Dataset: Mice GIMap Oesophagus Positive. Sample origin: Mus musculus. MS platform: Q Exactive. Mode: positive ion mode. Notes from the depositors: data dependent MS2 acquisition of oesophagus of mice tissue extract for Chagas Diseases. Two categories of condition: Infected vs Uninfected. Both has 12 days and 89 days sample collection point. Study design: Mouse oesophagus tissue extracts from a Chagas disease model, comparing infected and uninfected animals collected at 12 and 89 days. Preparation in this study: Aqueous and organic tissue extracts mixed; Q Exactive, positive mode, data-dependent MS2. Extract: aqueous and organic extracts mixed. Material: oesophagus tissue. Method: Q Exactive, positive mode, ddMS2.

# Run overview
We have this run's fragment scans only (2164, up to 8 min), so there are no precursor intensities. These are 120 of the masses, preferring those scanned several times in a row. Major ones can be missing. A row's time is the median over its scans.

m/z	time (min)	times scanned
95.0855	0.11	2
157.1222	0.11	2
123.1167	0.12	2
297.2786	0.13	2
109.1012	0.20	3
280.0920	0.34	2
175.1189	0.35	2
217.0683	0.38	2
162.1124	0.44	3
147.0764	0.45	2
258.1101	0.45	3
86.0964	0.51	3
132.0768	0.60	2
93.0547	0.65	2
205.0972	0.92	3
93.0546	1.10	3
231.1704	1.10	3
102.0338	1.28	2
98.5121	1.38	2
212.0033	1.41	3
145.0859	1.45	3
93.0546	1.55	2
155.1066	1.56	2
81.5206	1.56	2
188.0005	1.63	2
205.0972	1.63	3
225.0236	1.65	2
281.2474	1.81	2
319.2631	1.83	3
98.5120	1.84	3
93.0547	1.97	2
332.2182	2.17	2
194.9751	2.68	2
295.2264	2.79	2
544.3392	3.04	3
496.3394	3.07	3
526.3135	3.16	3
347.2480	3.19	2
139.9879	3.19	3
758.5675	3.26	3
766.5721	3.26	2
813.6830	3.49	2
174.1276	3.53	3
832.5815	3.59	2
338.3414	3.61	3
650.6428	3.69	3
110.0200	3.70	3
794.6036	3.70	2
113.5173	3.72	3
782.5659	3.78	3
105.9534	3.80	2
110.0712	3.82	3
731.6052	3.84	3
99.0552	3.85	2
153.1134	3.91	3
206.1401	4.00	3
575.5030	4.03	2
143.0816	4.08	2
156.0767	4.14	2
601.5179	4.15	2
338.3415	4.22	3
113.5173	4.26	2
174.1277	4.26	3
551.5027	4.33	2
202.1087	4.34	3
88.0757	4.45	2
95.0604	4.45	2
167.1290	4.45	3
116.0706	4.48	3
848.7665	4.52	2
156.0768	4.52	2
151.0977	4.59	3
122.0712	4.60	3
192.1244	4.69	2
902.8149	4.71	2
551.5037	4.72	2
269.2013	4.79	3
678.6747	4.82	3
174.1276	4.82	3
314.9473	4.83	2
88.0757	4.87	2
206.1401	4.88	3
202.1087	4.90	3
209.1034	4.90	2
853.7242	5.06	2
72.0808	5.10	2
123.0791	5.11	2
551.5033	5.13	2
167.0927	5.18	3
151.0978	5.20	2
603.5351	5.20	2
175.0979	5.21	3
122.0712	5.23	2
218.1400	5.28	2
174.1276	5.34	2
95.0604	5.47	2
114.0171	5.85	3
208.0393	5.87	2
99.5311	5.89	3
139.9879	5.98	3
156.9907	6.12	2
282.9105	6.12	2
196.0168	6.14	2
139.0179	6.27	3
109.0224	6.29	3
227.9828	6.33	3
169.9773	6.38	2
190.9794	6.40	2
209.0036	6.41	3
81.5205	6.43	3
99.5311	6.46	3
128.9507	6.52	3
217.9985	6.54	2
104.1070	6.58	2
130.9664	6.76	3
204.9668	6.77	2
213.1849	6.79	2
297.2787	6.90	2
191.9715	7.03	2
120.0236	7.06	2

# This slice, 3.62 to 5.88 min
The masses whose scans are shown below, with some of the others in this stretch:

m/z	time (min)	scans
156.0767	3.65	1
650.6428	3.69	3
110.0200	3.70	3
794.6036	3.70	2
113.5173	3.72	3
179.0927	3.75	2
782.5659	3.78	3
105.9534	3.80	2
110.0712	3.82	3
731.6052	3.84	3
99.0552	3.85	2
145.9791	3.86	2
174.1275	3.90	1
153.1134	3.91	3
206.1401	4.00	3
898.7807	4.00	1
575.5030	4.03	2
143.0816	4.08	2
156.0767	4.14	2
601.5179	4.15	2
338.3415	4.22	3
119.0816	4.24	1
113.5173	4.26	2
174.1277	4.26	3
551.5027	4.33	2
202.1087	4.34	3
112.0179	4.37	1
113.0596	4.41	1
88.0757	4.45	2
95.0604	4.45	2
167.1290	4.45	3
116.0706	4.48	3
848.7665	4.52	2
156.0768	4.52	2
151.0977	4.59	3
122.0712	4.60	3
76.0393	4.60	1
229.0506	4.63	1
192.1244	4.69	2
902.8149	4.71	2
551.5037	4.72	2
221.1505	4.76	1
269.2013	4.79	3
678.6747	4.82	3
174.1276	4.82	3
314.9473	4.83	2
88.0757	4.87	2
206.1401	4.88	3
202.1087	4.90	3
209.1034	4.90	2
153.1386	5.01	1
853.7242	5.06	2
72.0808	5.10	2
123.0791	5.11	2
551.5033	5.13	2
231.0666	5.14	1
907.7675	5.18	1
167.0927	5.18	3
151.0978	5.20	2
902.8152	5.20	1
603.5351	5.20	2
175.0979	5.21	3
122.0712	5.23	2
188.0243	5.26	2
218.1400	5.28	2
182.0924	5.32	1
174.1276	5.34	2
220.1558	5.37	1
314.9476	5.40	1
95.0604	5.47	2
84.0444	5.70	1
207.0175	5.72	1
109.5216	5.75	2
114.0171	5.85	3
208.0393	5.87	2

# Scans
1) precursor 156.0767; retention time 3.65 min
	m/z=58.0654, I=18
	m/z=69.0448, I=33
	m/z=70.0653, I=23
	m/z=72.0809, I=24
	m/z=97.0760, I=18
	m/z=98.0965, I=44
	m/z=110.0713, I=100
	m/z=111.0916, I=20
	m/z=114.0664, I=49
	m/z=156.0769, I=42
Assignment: [M+H]+ of C6H9N3O2, probably histidine, NC(Cc1c[nH]cn1)C(=O)O. (p = 0.70).
Structure candidates for C6H9N3O2 [M+H]+, most likely first: 70% histidine, NC(Cc1c[nH]cn1)C(=O)O; 30% other
Peaks: 58.0654 C3H8N+; 69.0448 C3H5N2+; 70.0653 C4H8N+; 72.0809 C4H10N+; 97.0760 C5H9N2+; 110.0713 C5H8N3+ histidine immonium; 114.0664 C4H8N3O+; 156.0769 precursor

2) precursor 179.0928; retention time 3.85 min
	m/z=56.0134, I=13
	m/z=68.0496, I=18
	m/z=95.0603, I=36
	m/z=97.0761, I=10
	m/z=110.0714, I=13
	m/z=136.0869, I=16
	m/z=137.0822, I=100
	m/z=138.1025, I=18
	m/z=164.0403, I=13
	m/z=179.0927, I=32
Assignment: Ion C8H11N4O+, likely [M+H]+ of C8H10N4O; structure open. (p = 0.81).
Peaks: 56.0134 C2H2NO+; 68.0496 C4H6N+; 95.0603 C5H7N2+; 97.0761 C5H9N2+; 110.0714 C5H8N3+; 136.0869 C7H10N3+; 137.0822 C6H9N4+; 179.0927 precursor

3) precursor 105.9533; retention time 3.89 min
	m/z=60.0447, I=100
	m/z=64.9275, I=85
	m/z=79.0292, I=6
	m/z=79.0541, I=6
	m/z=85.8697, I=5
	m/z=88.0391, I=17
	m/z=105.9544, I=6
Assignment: No confident formula. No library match.

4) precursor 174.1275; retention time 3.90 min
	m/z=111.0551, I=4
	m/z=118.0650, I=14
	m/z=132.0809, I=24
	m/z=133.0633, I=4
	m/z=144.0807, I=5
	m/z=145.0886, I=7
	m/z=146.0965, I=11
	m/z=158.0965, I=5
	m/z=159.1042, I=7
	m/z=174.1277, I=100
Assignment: Tentatively 2,2,4-Trimethyl-1,2-dihydroquinoline, CC1=CC(C)(C)Nc2ccccc21 (C12H15N, [M+H]+). (p = 0.63).
Structure candidates for C12H15N [M+H]+, most likely first: 63% 2,2,4-Trimethyl-1,2-dihydroquinoline, CC1=CC(C)(C)Nc2ccccc21; 3% CC1=CC(C)(C)c2ccccc2N1 (in silico); 34% other
Peaks: 118.0650 C8H8N+; 132.0809 C9H10N+; 144.0807 C10H10N+; 145.0886 C10H11N+•; 146.0965 C10H12N+; 158.0965 C11H12N+; 159.1042 C11H13N+•; 174.1277 precursor

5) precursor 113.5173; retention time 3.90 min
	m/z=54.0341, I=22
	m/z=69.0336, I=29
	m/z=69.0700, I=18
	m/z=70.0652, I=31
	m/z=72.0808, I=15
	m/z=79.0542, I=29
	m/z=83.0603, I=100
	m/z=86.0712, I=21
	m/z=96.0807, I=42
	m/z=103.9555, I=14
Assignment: No confident formula. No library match.

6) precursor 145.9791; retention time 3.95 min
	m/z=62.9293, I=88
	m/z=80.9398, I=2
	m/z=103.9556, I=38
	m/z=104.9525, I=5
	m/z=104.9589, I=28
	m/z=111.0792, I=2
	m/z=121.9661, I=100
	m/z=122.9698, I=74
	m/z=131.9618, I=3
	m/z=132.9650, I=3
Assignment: Likely inorganic or metal-containing ion. (p = 0.80)

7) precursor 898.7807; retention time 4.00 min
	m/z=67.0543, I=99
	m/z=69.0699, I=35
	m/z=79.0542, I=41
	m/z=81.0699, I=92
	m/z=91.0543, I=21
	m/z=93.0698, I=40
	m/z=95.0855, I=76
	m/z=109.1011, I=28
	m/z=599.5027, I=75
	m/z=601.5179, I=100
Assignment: Tentative composition C57H104NO6+.
Peaks: 67.0543 C5H7+; 69.0699 C5H9+; 79.0542 C6H7+; 81.0699 C6H9+; 91.0543 C7H7+; 93.0698 C7H9+; 95.0855 C7H11+; 109.1011 C8H13+; 599.5027 C39H67O4+; 601.5179 C39H69O4+

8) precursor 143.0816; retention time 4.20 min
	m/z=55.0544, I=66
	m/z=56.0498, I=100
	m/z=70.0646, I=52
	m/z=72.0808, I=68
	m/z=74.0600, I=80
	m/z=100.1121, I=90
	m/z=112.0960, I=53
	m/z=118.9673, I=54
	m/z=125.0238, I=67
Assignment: Ion C6H11N2O2+, likely [M+H]+ of C6H10N2O2; structure open. (p = 0.75).
Peaks: 55.0544 C4H7+; 56.0498 C3H6N+; 70.0646 C4H8N+; 72.0808 C4H10N+; 74.0600 C3H8NO+

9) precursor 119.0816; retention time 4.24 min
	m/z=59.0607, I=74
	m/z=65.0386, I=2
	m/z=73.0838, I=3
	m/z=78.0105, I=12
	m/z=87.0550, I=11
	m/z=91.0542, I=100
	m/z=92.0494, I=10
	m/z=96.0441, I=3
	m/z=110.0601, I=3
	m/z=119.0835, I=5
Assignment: Tentative composition C4H11N2O2+.

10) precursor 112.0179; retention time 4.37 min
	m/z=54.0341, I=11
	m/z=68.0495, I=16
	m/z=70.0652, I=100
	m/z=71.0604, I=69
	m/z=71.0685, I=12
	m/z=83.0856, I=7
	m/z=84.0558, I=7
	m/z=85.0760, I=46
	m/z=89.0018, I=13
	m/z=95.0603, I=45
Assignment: No confident formula. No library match.

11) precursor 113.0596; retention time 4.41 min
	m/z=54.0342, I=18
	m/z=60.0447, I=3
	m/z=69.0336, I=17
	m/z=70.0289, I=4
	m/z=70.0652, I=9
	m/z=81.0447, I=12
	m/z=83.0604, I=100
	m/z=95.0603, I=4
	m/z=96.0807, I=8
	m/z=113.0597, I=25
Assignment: Tentative composition C6H9O2+. The call may need more than this one scan. Some main peaks are unassigned, so the spectrum may be mixed.

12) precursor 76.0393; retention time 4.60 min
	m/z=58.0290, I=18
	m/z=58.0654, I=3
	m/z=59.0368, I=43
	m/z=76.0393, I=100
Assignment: Ion C2H6NO2+, likely [M+H]+ of C2H5NO2; structure open. This scan alone may not settle the call. (p = 0.92).
Structure candidates for C2H5NO2 [M+H]+, most likely first: 19% aci-nitroethane, CC=[N+]([O-])O; 10% Acetohydroxamic acid, CC(=O)NO; 4% N-hydroxy-N-methylformamide, CN(O)C=O; 3% N-methoxymethanimine oxide, C=[N+]([O-])OC; 64% other
Peaks: 58.0290 C2H4NO+; 76.0393 precursor

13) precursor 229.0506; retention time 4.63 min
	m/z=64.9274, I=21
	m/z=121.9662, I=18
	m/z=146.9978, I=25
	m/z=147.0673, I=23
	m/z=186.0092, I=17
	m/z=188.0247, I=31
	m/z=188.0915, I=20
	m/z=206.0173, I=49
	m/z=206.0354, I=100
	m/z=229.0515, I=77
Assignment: No confident formula. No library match.

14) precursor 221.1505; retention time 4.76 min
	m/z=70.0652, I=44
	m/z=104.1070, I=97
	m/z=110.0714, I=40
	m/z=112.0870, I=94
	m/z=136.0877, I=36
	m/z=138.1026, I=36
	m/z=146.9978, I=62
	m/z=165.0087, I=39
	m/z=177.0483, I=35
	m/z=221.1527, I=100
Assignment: By mass alone: 138.1026 C7H12N3+, 112.0870 C5H10N3+, 110.0714 C5H8N3+, 104.1070 C5H14NO+, 70.0652 C4H8N+. No confident formula. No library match.

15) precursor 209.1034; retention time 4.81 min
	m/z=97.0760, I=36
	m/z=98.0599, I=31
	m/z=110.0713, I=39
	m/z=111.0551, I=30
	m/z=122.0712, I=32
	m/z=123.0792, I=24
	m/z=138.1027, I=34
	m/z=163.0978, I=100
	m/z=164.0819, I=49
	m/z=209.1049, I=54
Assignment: Neutral losses: CH3NO to 164.0819, CH2O2 to 163.0978. Candidate ion formulas, none certain: C9H13N4O2+, score 0.86. The first would be C9H12N4O2 as [M+H]+. Under C9H13N4O2+: fragment formulas: 164.0819 C8H10N3O+, 163.0978 C8H11N4+, 138.1027 C7H12N3+, 122.0712 C6H8N3+, 111.0551 C5H7N2O+, 110.0713 C5H8N3+, 98.0599 C5H8NO+, 97.0760 C5H9N2+. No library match.

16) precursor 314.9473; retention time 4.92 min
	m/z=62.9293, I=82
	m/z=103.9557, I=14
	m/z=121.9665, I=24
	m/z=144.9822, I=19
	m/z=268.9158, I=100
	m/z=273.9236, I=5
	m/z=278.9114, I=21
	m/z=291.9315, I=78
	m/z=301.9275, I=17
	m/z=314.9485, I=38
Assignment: Likely inorganic or metal-containing ion. (p = 0.80)

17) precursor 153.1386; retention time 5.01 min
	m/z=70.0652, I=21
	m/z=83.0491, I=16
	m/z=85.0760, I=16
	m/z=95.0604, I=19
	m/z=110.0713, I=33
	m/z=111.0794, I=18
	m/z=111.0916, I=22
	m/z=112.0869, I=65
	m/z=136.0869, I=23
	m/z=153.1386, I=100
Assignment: Composition C9H17N2+; not identified further.

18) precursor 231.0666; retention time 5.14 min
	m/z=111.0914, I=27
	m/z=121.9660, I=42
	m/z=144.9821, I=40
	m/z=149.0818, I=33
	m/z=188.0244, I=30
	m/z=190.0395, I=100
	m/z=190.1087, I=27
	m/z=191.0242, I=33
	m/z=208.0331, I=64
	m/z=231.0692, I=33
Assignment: No confident formula. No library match.

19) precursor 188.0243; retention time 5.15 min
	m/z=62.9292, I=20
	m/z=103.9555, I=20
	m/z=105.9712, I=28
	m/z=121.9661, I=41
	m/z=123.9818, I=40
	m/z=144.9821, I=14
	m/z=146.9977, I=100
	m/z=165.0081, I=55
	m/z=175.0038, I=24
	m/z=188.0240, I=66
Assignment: Reads as iron adduct ion (FeC5H12N2O2+). This scan alone may not settle the call. (p = 0.79)

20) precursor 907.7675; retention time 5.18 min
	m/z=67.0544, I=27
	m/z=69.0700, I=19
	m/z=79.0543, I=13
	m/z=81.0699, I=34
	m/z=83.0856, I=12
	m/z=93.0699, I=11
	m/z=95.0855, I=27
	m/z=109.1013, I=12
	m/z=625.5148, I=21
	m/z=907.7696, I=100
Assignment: Ion C57H104NaO6+, likely [M+Na]+ of C57H104O6; structure open. (p = 0.94). Class: Glycerolipids.
Peaks: 67.0544 C5H7+; 69.0700 C5H9+; 79.0543 C6H7+; 81.0699 C6H9+; 83.0856 C6H11+; 93.0699 C7H9+; 95.0855 C7H11+; 109.1013 C8H13+; 625.5148 C39H70NaO4+; 907.7696 precursor

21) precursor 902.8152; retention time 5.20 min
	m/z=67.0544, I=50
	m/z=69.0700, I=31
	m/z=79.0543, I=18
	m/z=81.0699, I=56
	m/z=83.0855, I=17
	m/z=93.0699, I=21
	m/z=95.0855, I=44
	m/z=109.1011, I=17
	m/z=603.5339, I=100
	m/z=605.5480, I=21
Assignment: Elutes with scan 20, and together they fit one molecule, C57H104O6, as [M+Na]+ there and [M+NH4]+ here. triacylglycerol; TG 54:3; C57H104O6; [M+NH4]+.
Peaks: 67.0544 C5H7+; 69.0700 C5H9+; 79.0543 C6H7+; 81.0699 C6H9+; 83.0855 C6H11+; 93.0699 C7H9+; 95.0855 C7H11+; 109.1011 C8H13+; 603.5339 C39H71O4+; 605.5480 C39H73O4+

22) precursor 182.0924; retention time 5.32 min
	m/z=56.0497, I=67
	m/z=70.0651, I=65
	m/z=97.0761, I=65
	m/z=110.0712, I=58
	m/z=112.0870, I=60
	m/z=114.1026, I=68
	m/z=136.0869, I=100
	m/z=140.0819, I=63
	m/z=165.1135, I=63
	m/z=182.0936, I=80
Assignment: Tentative composition C8H12N3O2+. (p = 0.77).
Structure candidates for C8H11N3O2 [M+H]+, most likely first: 15% CC(=O)C(=O)NCCc1cnc[nH]1 (in silico); 6% 2-(ethenylamino)-3-(1H-imidazol-5-yl)propanoic acid, C=CNC(Cc1cnc[nH]1)C(=O)O; 79% other
Peaks: 56.0497 C3H6N+; 70.0651 C4H8N+; 97.0761 C5H9N2+; 110.0712 C5H8N3+; 112.0870 C5H10N3+; 136.0869 C7H10N3+; 140.0819 C6H10N3O+; 182.0936 precursor

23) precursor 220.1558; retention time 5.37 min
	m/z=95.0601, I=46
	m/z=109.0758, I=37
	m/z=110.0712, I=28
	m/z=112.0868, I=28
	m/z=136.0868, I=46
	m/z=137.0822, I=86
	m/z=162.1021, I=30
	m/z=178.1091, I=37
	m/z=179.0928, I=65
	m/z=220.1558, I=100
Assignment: Tentative composition C11H18N5+. (p = 0.52).
Peaks: 95.0601 C5H7N2+; 109.0758 C6H9N2+; 110.0712 C5H8N3+; 112.0868 C5H10N3+; 136.0868 C7H10N3+; 137.0822 C6H9N4+; 162.1021 C9H12N3+; 178.1091 C8H12N5+; 220.1558 precursor

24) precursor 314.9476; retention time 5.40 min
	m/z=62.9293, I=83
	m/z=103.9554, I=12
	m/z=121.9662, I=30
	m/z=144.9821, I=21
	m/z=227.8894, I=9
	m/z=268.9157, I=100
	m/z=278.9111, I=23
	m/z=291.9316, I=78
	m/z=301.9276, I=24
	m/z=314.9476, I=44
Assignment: Likely inorganic or metal-containing ion. (p = 0.80)

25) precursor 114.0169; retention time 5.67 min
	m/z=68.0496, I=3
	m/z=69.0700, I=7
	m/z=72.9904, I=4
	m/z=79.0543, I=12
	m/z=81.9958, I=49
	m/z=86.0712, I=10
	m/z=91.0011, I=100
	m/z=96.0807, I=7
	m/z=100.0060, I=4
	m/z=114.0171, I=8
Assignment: No confident formula. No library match.

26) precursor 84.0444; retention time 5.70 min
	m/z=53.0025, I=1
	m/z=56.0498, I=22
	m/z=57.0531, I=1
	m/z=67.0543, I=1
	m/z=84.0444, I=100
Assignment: Ion C4H6NO+, likely [M+H]+ of C4H5NO; structure open. (p = 0.80).
Peaks: 56.0498 C3H6N+; 84.0444 precursor

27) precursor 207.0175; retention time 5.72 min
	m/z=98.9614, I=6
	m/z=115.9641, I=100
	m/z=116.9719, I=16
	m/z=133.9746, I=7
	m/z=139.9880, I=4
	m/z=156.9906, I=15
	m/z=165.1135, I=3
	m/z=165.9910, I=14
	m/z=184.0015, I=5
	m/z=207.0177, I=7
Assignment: Likely inorganic or metal-containing ion. (p = 0.80)

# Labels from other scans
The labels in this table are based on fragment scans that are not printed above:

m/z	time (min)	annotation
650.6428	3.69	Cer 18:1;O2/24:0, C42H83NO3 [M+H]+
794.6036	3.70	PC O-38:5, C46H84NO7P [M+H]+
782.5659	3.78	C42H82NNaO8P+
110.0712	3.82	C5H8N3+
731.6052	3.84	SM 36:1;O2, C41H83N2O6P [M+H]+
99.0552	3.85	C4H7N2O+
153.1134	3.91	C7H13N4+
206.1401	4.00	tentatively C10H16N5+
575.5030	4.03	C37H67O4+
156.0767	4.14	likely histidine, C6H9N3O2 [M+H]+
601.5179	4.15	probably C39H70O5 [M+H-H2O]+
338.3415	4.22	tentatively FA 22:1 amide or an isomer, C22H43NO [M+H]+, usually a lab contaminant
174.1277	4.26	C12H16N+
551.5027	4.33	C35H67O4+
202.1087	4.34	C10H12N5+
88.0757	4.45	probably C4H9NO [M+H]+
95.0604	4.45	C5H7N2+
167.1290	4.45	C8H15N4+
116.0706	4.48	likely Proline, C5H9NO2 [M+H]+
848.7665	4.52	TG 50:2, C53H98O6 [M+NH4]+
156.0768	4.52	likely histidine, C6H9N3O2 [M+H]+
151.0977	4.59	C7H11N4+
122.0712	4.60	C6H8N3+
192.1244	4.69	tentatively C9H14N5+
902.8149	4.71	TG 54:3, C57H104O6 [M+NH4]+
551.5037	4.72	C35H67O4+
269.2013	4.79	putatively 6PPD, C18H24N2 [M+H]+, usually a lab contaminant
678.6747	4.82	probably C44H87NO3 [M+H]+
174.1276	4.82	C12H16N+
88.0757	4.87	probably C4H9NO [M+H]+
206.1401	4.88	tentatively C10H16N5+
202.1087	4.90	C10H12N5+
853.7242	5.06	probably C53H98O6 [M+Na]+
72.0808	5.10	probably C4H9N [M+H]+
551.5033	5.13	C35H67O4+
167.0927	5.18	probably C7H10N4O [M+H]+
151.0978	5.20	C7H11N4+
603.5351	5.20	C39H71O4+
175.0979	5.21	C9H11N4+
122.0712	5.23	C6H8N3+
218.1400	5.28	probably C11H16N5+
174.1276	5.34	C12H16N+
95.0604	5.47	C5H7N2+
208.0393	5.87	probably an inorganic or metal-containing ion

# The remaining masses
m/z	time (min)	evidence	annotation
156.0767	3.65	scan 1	likely histidine, C6H9N3O2 [M+H]+
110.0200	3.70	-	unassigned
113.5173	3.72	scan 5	unassigned
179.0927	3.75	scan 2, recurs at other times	probably C8H10N4O [M+H]+ (perhaps background, or a peak's tail)
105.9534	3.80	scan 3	unassigned
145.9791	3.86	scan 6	probably an inorganic or metal-containing ion
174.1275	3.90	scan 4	tentatively 2,2,4-Trimethyl-1,2-dihydroquinoline, C12H15N [M+H]+, usually a lab contaminant
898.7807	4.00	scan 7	tentatively C57H104NO6+
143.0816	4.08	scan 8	probably C6H10N2O2 [M+H]+
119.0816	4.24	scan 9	tentatively C4H11N2O2+
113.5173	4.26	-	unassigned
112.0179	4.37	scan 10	unassigned
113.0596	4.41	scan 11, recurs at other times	tentatively C6H9O2+ (the spectrum may be mixed) (perhaps background, or a peak's tail)
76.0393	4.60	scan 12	probably C2H5NO2 [M+H]+
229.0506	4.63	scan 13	unassigned
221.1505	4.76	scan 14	unassigned
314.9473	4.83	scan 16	probably an inorganic or metal-containing ion
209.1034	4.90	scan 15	unassigned
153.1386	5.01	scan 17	probably C9H17N2+
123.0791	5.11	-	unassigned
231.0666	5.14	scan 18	unassigned
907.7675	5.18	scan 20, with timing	probably [M+Na]+ of the molecule that gives 902.8152 (TG 54:3)
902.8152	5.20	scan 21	TG 54:3, C57H104O6 [M+NH4]+
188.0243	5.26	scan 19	probably an iron adduct ion
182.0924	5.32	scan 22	tentatively C8H12N3O2+
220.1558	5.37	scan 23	tentatively C11H18N5+
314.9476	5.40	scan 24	probably an inorganic or metal-containing ion
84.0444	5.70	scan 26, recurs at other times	probably C4H5NO [M+H]+ (perhaps background, or a peak's tail)
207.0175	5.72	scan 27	probably an inorganic or metal-containing ion
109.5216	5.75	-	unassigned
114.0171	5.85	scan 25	unassigned

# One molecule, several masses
- At 5.20 min, 2 masses probably come from one molecule, TG 54:3 (C57H104O6): 902.8152 [M+NH4]+ and 907.7675 [M+Na]+.